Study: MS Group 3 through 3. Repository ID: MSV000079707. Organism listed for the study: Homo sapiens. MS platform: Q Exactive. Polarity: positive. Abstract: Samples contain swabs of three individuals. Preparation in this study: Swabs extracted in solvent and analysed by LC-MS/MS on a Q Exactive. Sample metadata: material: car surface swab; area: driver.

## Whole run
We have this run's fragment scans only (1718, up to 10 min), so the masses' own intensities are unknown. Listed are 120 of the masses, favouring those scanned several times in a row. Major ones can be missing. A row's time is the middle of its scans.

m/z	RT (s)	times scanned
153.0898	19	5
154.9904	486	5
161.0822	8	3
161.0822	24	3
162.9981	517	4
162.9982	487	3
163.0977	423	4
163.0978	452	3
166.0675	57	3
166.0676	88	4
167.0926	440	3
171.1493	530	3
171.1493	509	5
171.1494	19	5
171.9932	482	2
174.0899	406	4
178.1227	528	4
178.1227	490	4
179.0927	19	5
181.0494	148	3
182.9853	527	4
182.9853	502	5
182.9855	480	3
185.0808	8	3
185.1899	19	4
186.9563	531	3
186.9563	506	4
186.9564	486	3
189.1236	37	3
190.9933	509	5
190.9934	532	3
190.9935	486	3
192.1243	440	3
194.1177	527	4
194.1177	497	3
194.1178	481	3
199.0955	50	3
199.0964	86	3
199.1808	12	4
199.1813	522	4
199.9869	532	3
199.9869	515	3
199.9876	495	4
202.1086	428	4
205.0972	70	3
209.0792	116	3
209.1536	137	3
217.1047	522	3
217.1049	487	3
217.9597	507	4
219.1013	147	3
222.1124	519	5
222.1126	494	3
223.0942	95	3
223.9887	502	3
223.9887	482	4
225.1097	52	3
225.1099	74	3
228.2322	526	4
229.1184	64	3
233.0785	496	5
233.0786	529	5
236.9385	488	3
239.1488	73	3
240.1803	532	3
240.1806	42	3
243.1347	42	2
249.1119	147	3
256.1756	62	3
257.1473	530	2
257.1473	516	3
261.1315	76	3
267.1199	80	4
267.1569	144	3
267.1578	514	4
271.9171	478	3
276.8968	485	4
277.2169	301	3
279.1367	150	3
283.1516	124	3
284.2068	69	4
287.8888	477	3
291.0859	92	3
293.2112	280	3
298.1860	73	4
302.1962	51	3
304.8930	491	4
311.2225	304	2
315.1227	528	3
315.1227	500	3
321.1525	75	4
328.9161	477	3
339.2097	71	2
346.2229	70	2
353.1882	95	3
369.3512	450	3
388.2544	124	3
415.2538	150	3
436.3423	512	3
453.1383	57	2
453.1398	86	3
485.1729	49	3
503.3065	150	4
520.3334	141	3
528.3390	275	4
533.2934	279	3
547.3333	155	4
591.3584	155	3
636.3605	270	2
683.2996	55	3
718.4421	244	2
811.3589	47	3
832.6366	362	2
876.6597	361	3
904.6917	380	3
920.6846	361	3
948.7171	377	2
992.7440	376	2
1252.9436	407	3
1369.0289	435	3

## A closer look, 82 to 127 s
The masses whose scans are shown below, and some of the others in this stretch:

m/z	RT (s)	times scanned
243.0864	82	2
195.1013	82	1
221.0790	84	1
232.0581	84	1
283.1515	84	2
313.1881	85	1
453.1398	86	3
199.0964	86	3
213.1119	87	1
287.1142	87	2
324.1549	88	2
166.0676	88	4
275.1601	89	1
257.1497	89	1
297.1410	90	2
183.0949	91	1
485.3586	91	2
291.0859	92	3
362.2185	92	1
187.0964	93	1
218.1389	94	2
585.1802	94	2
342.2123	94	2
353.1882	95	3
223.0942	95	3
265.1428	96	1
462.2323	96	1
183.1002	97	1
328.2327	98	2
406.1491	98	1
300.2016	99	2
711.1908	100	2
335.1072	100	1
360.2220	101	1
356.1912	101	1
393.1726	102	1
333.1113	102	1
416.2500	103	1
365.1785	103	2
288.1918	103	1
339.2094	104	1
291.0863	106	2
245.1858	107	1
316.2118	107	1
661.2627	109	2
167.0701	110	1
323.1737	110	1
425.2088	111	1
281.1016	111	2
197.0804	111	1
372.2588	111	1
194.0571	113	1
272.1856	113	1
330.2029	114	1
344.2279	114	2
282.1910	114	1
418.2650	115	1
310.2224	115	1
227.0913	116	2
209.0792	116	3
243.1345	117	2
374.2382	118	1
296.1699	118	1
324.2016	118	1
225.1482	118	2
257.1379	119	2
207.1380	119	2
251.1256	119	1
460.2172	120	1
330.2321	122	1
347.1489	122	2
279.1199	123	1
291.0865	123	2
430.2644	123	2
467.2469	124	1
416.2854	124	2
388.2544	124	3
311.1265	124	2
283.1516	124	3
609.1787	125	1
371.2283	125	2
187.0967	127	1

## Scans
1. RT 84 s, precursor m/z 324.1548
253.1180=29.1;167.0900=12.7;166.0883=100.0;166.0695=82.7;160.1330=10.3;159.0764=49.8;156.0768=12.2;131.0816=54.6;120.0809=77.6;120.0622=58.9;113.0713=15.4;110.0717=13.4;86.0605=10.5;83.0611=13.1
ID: Likely formula C15H21N3O5 ([M+H]+, ion C15H22N3O5+). (p = 0.97).
Annotated peaks:
- 83.0611: C4H7N2+
- 86.0605: C4H8NO+
- 110.0717: C5H8N3+
- 113.0713: C5H9N2O+
- 120.0809: C8H10N+
- 131.0816: C5H11N2O2+
- 156.0768: C6H10N3O2+
- 159.0764: C6H11N2O3+
- 160.1330: C8H18NO2+
- 253.1180: C12H17N2O4+ (C3H5NO lost)

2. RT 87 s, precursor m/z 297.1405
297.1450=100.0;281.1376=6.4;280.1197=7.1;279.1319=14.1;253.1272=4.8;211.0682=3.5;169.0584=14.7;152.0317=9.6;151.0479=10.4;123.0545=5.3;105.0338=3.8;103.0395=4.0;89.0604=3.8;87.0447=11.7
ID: Low-mass fragments fit 89.0604 C4H9O2+, 87.0447 C4H7O2+. Commonly read as 89.0604 (polyethylene glycol unit), though other structures fit. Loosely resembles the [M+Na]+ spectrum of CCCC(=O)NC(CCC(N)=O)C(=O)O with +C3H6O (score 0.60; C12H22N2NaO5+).

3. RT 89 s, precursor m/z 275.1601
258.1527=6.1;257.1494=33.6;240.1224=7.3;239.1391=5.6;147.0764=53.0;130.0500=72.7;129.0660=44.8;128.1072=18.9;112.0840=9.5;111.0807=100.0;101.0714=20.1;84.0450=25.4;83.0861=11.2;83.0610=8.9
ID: Likely formula C12H22N2O5 ([M+H]+, ion C12H23N2O5+). (p = 0.99).
Annotated peaks:
- 83.0610: C4H7N2+
- 83.0861: C6H11+
- 84.0450: C4H6NO+
- 101.0714: C4H9N2O+
- 111.0807: C7H11O+
- 128.1072: C7H14NO+
- 129.0660: C5H9N2O2+
- 130.0500: C5H8NO3+
- 147.0764: C5H11N2O3+
- 239.1391: C12H19N2O3+ (2 H2O lost)
- 240.1224: C12H18NO4+ (H2O + NH3 lost)
- 257.1494: C12H21N2O4+ (H2O lost)

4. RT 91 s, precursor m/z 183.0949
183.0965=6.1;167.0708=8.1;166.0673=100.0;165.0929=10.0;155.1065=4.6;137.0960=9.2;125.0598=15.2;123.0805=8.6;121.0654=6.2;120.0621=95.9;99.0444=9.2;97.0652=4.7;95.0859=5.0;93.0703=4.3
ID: Not annotated.

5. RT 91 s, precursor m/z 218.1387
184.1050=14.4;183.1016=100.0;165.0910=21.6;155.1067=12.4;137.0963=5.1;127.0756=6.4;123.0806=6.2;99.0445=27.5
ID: Likely formula C10H16O4 ([M+NH4]+, ion C10H20NO4+). (p = 0.99).
Candidates for C10H16O4 [M+NH4]+, with the chance of each:
- 6,9-dioxo-decanoic acid, CC(=O)CCC(=O)CCCCC(=O)O 0.18
- other 0.82
Annotated peaks:
- 99.0445: C5H7O2+
- 123.0806: C8H11O+
- 127.0756: C7H11O2+ (C3H9NO2 lost)
- 137.0963: C9H13O+
- 155.1067: C9H15O2+ (CH5NO2 lost)
- 165.0910: C10H13O2+ (2 H2O + NH3 lost)
- 183.1016: C10H15O3+ (H2O + NH3 lost)

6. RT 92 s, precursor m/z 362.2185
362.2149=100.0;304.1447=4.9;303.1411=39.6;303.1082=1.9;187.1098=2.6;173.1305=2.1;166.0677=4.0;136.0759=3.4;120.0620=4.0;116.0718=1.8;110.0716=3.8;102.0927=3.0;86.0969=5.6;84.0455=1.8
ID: Low-mass fragments fit 136.0759 C8H10NO+, 86.0969 C5H12N+.

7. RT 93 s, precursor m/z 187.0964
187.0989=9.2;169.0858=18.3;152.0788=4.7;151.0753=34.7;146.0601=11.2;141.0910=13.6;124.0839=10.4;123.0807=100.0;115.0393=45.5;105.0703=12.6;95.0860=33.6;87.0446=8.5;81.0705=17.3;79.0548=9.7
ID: Composition C9H15O4+; not identified further. (p = 1.00).
Annotated peaks:
- 79.0548: C6H7+
- 81.0705: C6H9+
- 87.0446: C4H7O2+
- 95.0860: C7H11+ (C2H4O4 lost)
- 105.0703: C8H9+
- 115.0393: C5H7O3+ (C4H8O lost)
- 123.0807: C8H11O+ (CH2O2 + H2O lost)
- 141.0910: C8H13O2+ (CH2O2 lost)
- 151.0753: C9H11O2+ (2 H2O lost)
- 169.0858: C9H13O3+ (H2O lost)
- 187.0989: C9H15O4+ precursor

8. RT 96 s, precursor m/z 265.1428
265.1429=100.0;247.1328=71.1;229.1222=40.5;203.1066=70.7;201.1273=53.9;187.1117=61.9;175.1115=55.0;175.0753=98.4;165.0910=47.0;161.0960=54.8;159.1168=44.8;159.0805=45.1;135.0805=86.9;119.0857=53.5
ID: The ion is best explained as C15H21O4+.
Annotated peaks:
- 119.0857: C9H11+
- 135.0805: C9H11O+
- 159.0805: C11H11O+
- 159.1168: C12H15+
- 161.0960: C11H13O+
- 165.0910: C10H13O2+
- 175.0753: C11H11O2+ (C4H10O2 lost)
- 175.1115: C12H15O+ (C3H6O3 lost)
- 187.1117: C13H15O+ (C2H6O3 lost)
- 201.1273: C14H17O+ (CH2O2 + H2O lost)
- 203.1066: C13H15O2+ (C2H6O2 lost)
- 229.1222: C15H17O2+ (2 H2O lost)
- 247.1328: C15H19O3+ (H2O lost)
- 265.1429: C15H21O4+ precursor

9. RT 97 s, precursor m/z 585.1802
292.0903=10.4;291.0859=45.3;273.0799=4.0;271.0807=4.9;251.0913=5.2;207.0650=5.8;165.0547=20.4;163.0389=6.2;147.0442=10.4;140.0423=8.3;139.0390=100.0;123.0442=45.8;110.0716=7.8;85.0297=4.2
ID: Composition C26H33O15+; not identified further. (p = 1.00).
Annotated peaks:
- 123.0442: C7H7O2+
- 139.0390: C7H7O3+
- 147.0442: C9H7O2+
- 163.0389: C9H7O3+
- 165.0547: C9H9O3+
- 207.0650: C11H11O4+
- 251.0913: C13H15O5+
- 271.0807: C12H15O7+
- 291.0859: C15H15O6+

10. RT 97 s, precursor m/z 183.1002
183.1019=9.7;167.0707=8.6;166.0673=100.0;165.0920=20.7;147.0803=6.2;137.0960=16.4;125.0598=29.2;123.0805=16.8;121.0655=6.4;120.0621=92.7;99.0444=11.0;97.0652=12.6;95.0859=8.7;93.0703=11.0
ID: Neutral losses: CH2O2 to 137.0960. Low-mass fragments fit 125.0598 C7H9O2+, 123.0805 C8H11O+, 99.0444 C5H7O2+, 97.0652 C6H9O+, 95.0859 C7H11+, 93.0703 C7H9+.

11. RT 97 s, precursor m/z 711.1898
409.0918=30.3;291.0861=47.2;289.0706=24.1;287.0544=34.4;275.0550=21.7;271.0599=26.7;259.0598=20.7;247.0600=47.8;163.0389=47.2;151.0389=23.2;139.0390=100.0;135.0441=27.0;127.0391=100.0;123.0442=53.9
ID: Likely formula C35H34O16 ([M+H]+, ion C35H35O16+). (p = 0.98). Likely class: Flavonoids.
Candidates for C35H34O16 [M+H]+, with the chance of each:
- Oc1cc(O)c2c(c1)OC(c1ccc(O)c(O)c1)C(OC1OCC(O)C(O)C1O)C2c1c(O)cc(O)c2c1OC(c1ccc(O)c(O)c1)C(O)C2 (in silico) 0.16
- Oc1cc(O)c2c(c1)OC(c1ccc(O)c(O)c1)C(O)C2c1c(OC2OCC(O)C(O)C2O)cc(O)c2c1OC(c1ccc(O)c(O)c1)C(O)C2 0.06
- other 0.78
Annotated peaks:
- 123.0442: C7H7O2+
- 127.0391: C6H7O3+
- 135.0441: C8H7O2+
- 139.0390: C7H7O3+
- 151.0389: C8H7O3+
- 163.0389: C9H7O3+
- 247.0600: C13H11O5+
- 259.0598: C14H11O5+
- 271.0599: C15H11O5+
- 275.0550: C14H11O6+
- 287.0544: C15H11O6+
- 289.0706: C15H13O6+
- 291.0861: C15H15O6+
- 409.0918: C22H17O8+

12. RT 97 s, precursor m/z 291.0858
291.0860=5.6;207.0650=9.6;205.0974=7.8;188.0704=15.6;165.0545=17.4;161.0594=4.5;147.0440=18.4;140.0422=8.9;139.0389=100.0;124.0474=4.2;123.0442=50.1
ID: Neutral formula C15H14O6 ([M+H]+); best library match epicatechin, SMILES c1(O)cc(C2Oc3cc(O)cc(O)c3CC2O)ccc1O. Alternative with the same formula: 3`,4,4`,5,7-Pentahydroxyflavan (Oc1cc(O)c2c(c1)OC(c1ccc(O)c(O)c1)CC2O).
Annotated peaks:
- 123.0442: C7H7O2+
- 139.0389: C7H7O3+
- 147.0440: C9H7O2+
- 161.0594: C10H9O2+
- 165.0545: C9H9O3+
- 207.0650: C11H11O4+ (C4H4O2 lost)
- 291.0860: C15H15O6+ precursor

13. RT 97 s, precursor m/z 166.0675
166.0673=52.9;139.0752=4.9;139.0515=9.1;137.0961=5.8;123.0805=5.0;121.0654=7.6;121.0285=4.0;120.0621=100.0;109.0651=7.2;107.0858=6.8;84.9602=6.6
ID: Neutral losses: CH2O2 to 120.0621. Low-mass fragments fit 107.0858 C8H11+.

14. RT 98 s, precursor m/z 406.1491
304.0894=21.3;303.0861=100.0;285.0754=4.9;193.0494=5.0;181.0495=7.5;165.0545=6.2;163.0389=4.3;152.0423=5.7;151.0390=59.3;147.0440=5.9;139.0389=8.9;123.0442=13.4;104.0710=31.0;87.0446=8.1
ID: Likely formula C20H23NO8 ([M+H]+, ion C20H24NO8+). (p = 0.95). Likely class: Flavonoids.
Candidates for C20H23NO8 [M+H]+, with the chance of each:
- O=C(O)CCCNCc1c(O)cc(O)c2c1OC(c1ccc(O)c(O)c1)C(O)C2 (in silico) 0.20
- other 0.80
Annotated peaks:
- 87.0446: C4H7O2+
- 104.0710: C4H10NO2+
- 123.0442: C7H7O2+
- 139.0389: C7H7O3+
- 147.0440: C9H7O2+
- 151.0390: C8H7O3+
- 163.0389: C9H7O3+
- 165.0545: C9H9O3+
- 181.0495: C9H9O4+
- 193.0494: C10H9O4+
- 285.0754: C16H13O5+
- 303.0861: C16H15O6+

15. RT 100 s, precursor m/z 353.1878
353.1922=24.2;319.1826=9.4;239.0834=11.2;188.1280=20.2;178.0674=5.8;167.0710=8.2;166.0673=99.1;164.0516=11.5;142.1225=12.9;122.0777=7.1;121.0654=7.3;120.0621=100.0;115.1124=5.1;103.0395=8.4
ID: Low-mass fragments fit 115.1124 C7H15O+, 103.0395 C4H7O3+.

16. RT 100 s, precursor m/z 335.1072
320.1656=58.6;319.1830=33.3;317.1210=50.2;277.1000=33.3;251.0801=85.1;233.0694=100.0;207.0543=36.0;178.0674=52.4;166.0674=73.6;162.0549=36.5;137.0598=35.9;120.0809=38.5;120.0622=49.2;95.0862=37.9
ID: Low-mass fragments fit 120.0809 C8H10N+, 95.0862 C7H11+. Commonly read as 120.0809 (phenylalanine immonium), though other structures fit.

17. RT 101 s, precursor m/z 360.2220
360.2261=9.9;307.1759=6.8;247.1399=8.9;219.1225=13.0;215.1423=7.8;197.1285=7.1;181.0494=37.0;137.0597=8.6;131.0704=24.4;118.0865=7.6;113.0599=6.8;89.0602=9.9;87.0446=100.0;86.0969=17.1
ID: Tentative composition C14H34NO9+. This ion alone may not settle the call. (p = 0.65).
Annotated peaks:
- 86.0969: C5H12N+
- 87.0446: C4H7O2+
- 89.0602: C4H9O2+
- 113.0599: C6H9O2+
- 118.0865: C5H12NO2+
- 131.0704: C6H11O3+
- 137.0597: C8H9O2+
- 181.0494: C9H9O4+
- 307.1759: C14H27O7+ (2 H2O + NH3 lost)
- 360.2261: C14H34NO9+ precursor

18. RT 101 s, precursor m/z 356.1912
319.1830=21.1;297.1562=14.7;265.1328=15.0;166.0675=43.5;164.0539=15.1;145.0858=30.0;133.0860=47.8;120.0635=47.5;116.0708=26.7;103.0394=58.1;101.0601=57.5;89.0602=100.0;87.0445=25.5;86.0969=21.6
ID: Low-mass fragments fit 116.0708 C5H10NO2+, 103.0394 C4H7O3+, 101.0601 C5H9O2+, 89.0602 C4H9O2+, 87.0445 C4H7O2+, 86.0969 C5H12N+. Commonly read as 89.0602 (polyethylene glycol unit), 86.0969 (leucine or isoleucine immonium), though other structures fit. Ranked ion formulas (unconfirmed): C14H30NO9+, score 0.25.

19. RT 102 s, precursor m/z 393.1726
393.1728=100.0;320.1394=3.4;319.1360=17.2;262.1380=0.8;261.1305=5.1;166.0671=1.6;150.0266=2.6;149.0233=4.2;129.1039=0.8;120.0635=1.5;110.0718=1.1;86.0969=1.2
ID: Neutral losses: C5H8O4 to 261.1305. Low-mass fragments fit 86.0969 C5H12N+.

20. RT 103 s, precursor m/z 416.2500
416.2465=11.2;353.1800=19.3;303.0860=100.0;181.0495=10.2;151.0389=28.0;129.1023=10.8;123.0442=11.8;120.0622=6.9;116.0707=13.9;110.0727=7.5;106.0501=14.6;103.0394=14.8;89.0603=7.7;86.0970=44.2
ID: Low-mass fragments fit 129.1023 C6H13N2O+, 123.0442 C7H7O2+, 116.0707 C5H10NO2+, 106.0501 C3H8NO3+, 103.0394 C4H7O3+, 89.0603 C4H9O2+, 86.0970 C5H12N+. Commonly read as 86.0970 (leucine or isoleucine immonium), though other structures fit.

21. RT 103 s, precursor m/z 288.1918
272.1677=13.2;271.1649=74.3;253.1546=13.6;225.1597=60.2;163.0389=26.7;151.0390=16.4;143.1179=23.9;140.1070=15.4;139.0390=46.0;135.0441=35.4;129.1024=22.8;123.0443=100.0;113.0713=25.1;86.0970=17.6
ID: Likely formula C13H25N3O4 ([M+H]+, ion C13H26N3O4+). (p = 0.86).
Candidates for C13H25N3O4 [M+H]+, with the chance of each:
- Citrulline-C7:0, CCCCCCC(=O)NC(CCCNC(N)=O)C(=O)O (in silico) 0.10
- other 0.90
Annotated peaks:
- 86.0970: C5H12N+
- 113.0713: C5H9N2O+
- 123.0443: C7H7O2+
- 129.1024: C6H13N2O+
- 135.0441: C8H7O2+
- 139.0390: C7H7O3+
- 140.1070: C8H14NO+
- 143.1179: C7H15N2O+
- 151.0390: C8H7O3+
- 225.1597: C12H21N2O2+ (CH5NO2 lost)
- 253.1546: C13H21N2O3+ (H2O + NH3 lost)
- 271.1649: C13H23N2O4+ (NH3 lost)

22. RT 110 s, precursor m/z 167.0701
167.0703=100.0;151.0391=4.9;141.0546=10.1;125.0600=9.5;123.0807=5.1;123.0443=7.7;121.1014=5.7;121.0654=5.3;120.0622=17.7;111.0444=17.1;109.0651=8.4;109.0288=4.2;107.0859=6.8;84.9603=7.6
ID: Composition C9H11O3+; not identified further. (p = 1.00).
Annotated peaks:
- 109.0288: C6H5O2+ (C3H6O lost)
- 109.0651: C7H9O+ (C2H2O2 lost)
- 111.0444: C6H7O2+ (C3H4O lost)
- 123.0443: C7H7O2+ (C2H4O lost)
- 123.0807: C8H11O+ (CO2 lost)
- 125.0600: C7H9O2+ (C2H2O lost)
- 141.0546: C7H9O3+ (C2H2 lost)
- 151.0391: C8H7O3+ (CH4 lost)
- 167.0703: C9H11O3+ precursor

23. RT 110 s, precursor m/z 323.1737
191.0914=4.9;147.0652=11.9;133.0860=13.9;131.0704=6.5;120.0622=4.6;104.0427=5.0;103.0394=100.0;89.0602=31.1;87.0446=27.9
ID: Low-mass fragments fit 131.0704 C6H11O3+, 103.0394 C4H7O3+, 89.0602 C4H9O2+, 87.0446 C4H7O2+. Commonly read as 89.0602 (polyethylene glycol unit), though other structures fit.

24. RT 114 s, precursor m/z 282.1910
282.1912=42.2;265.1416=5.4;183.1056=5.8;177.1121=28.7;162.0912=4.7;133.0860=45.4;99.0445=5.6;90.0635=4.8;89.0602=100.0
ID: Likely 18-Crown-6, C1COCCOCCOCCOCCOCCO1 (C12H24O6, [M+NH4]+). (p = 0.77).
Candidates for C12H24O6 [M+NH4]+, with the chance of each:
- 18-Crown-6, C1COCCOCCOCCOCCOCCO1 0.77
- other 0.23
Annotated peaks:
- 89.0602: C4H9O2+
- 99.0445: C5H7O2+
- 282.1912: C12H28NO6+ precursor

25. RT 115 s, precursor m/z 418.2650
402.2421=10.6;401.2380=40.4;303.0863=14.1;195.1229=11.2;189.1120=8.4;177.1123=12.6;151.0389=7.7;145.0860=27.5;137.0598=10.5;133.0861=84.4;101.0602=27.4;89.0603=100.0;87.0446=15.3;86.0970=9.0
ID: Likely formula C17H36O10 ([M+NH4]+, ion C17H40NO10+). (p = 0.96).
Candidates for C17H36O10 [M+NH4]+, with the chance of each:
- OCCOCCOCCOCCOCCOCC(O)COCCOCCO (in silico) 0.08
- OCCOCCOCCOCCOCC(O)COCCOCCOCCO (in silico) 0.07
- other 0.85
Annotated peaks:
- 87.0446: C4H7O2+
- 89.0603: C4H9O2+
- 101.0602: C5H9O2+
- 137.0598: C8H9O2+
- 145.0860: C7H13O3+
- 151.0389: C8H7O3+
- 189.1120: C9H17O4+
- 195.1229: C8H19O5+
- 401.2380: C17H37O10+ (NH3 lost)

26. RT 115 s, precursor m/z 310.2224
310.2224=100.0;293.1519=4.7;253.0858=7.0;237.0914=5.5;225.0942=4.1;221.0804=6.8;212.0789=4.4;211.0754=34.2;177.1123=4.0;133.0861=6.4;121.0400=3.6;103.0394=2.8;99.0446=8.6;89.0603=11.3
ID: Low-mass fragments fit 103.0394 C4H7O3+, 99.0446 C5H7O2+, 89.0603 C4H9O2+. Commonly read as 89.0603 (polyethylene glycol unit), though other structures fit.

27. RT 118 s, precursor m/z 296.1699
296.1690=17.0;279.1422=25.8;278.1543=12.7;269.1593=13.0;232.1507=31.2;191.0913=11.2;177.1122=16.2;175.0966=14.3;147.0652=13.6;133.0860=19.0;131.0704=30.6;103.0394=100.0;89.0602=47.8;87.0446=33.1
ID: Tentatively 1,4,7,10,13,16-hexaoxacyclooctadecan-2-one, O=C1COCCOCCOCCOCCOCCO1 (C12H22O7, [M+NH4]+). (p = 0.63).
Candidates for C12H22O7 [M+NH4]+, with the chance of each:
- 1,4,7,10,13,16-hexaoxacyclooctadecan-2-one, O=C1COCCOCCOCCOCCOCCO1 0.63
- other 0.37
Annotated peaks:
- 87.0446: C4H7O2+
- 89.0602: C4H9O2+
- 103.0394: C4H7O3+
- 131.0704: C6H11O3+
- 147.0652: C6H11O4+
- 175.0966: C8H15O4+
- 191.0913: C8H15O5+
- 269.1593: C11H25O7+ (HCN lost)
- 296.1690: C12H26NO7+ precursor

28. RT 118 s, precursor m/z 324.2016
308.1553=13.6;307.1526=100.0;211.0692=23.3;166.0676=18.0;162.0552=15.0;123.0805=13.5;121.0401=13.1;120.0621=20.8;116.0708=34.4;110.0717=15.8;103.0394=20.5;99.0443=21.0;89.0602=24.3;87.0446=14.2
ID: Low-mass fragments fit 123.0805 C8H11O+, 116.0708 C5H10NO2+, 103.0394 C4H7O3+, 99.0443 C5H7O2+, 89.0602 C4H9O2+, 87.0446 C4H7O2+. Commonly read as 89.0602 (polyethylene glycol unit), though other structures fit.

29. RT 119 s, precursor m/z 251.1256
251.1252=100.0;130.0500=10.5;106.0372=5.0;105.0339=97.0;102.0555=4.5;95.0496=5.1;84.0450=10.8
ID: Composition C12H20NaO4+; not identified further. This ion alone may not settle the call. (p = 0.95).
Annotated peaks:
- 95.0496: C6H7O+
- 105.0339: C7H5O+
- 251.1252: C12H20NaO4+ precursor

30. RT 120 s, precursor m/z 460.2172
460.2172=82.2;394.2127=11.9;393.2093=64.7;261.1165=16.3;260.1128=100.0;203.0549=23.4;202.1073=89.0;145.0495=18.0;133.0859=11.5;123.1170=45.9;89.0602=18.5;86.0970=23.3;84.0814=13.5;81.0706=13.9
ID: Low-mass fragments fit 123.1170 C9H15+, 89.0602 C4H9O2+, 86.0970 C5H12N+, 84.0814 C5H10N+, 81.0706 C6H9+. Commonly read as 89.0602 (polyethylene glycol unit), 86.0970 (leucine or isoleucine immonium), though other structures fit.

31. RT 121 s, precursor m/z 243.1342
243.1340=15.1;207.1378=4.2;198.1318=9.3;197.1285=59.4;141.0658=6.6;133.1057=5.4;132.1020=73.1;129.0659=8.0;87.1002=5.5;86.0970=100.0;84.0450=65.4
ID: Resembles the [M+H]+ spectrum of Pyroglutamylvaline (CC(C)C(NC(=O)C1CCC(=O)N1)C(=O)O, m/z 229.1183); the precursor differs by +CH2. So [M+H]+ of C11H18N2O4. Most simply one more CH2 (methylated form or homolog), position undetermined. The link is tentative.
Annotated peaks:
- 84.0450: C4H6NO+
- 86.0970: C5H12N+
- 129.0659: C5H9N2O2+
- 132.1020: C6H14NO2+
- 197.1285: C10H17N2O2+ (CH2O2 lost)
- 243.1340: C11H19N2O4+ precursor

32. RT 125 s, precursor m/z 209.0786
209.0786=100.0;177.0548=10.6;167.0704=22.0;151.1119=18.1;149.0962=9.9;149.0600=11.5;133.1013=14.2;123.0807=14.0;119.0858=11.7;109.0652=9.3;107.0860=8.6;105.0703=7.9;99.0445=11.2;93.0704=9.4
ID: Low-mass fragments fit 123.0807 C8H11O+, 109.0652 C7H9O+, 107.0860 C8H11+, 99.0445 C5H7O2+, 93.0704 C7H9+.

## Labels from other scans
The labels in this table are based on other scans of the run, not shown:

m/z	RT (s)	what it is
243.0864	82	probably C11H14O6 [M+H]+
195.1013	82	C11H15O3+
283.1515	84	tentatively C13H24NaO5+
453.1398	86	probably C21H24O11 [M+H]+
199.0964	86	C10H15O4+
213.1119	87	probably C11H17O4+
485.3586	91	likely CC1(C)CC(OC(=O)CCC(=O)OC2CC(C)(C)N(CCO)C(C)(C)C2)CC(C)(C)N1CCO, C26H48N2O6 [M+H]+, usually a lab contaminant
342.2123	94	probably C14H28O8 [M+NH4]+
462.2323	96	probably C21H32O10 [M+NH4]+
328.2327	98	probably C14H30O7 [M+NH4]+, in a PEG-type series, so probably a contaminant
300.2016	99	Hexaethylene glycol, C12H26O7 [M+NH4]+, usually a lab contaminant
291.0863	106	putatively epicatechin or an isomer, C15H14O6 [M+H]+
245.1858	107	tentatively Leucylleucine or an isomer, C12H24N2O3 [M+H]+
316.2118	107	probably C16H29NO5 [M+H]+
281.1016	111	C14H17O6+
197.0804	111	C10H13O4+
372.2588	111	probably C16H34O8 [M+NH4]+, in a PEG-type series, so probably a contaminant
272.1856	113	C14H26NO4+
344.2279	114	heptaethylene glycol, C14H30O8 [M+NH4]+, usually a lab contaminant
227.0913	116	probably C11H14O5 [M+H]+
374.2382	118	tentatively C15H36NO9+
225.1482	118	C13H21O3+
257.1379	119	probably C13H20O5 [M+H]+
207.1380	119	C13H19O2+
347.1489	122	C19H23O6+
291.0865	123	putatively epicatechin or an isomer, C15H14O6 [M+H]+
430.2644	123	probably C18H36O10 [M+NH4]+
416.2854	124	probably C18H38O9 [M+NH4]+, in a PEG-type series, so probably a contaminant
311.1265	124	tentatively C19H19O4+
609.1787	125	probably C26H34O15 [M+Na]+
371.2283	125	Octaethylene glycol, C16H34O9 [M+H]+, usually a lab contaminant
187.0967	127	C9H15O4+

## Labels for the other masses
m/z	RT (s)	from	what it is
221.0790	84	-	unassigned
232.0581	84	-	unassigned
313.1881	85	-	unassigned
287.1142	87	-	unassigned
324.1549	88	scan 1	probably C15H21N3O5 [M+H]+
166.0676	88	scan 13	unassigned
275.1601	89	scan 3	probably C12H22N2O5 [M+H]+
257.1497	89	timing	probably [M+H-H2O]+ of the molecule that gives 275.1601 (C12H22N2O5)
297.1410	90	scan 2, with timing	probably [M+Na]+ of the molecule that gives 275.1601 (C12H22N2O5)
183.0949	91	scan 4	unassigned
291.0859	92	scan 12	putatively epicatechin or an isomer, C15H14O6 [M+H]+
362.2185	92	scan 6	unassigned
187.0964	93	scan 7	C9H15O4+
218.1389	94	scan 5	probably C10H16O4 [M+NH4]+
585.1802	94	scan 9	C26H33O15+
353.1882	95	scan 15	unassigned
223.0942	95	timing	probably [M+Na]+ of the molecule that gives 218.1389 (C10H16O4)
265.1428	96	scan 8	C15H21O4+
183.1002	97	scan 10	unassigned
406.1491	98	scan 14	probably C20H23NO8 [M+H]+
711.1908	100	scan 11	probably C35H34O16 [M+H]+
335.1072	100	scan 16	unassigned
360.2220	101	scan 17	tentatively C14H34NO9+
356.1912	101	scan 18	unassigned
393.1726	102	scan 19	unassigned
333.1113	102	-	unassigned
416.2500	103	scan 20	unassigned
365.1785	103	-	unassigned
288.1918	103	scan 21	probably C13H25N3O4 [M+H]+
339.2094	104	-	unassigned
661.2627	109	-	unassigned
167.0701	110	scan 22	C9H11O3+
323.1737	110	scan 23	unassigned
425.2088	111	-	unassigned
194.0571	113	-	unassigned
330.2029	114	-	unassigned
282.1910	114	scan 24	likely 18-Crown-6, C12H24O6 [M+NH4]+, usually a lab contaminant
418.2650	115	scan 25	probably C17H36O10 [M+NH4]+
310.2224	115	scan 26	unassigned
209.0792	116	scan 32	unassigned
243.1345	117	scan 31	probably C11H18N2O4 [M+H]+
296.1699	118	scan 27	tentatively 1,4,7,10,13,16-hexaoxacyclooctadecan-2-one, C12H22O7 [M+NH4]+, usually a lab contaminant
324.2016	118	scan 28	unassigned
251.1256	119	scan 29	probably C12H20NaO4+
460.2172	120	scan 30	unassigned
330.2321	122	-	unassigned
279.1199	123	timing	probably [M+Na]+ of the molecule that gives 257.1379 (C13H20O5)
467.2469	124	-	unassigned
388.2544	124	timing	probably [M+NH4]+ of the molecule that gives 371.2283 (Octaethylene glycol), usually a lab contaminant
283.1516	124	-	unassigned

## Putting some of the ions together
- At 89 s, 3 masses probably come from one molecule, C12H22N2O5: 275.1601 [M+H]+, 297.1410 [M+Na]+ and 257.1497 [M+H-H2O]+.
- At 94 s, 2 masses probably come from one molecule, C10H16O4: 218.1389 [M+NH4]+ and 223.0942 [M+Na]+.
- At 119 s, 2 masses probably come from one molecule, C13H20O5: 257.1379 [M+H]+ and 279.1199 [M+Na]+.
- At 125 s, 2 masses probably come from one molecule, Octaethylene glycol (C16H34O9), usually a lab contaminant: 371.2283 [M+H]+ and 388.2544 [M+NH4]+.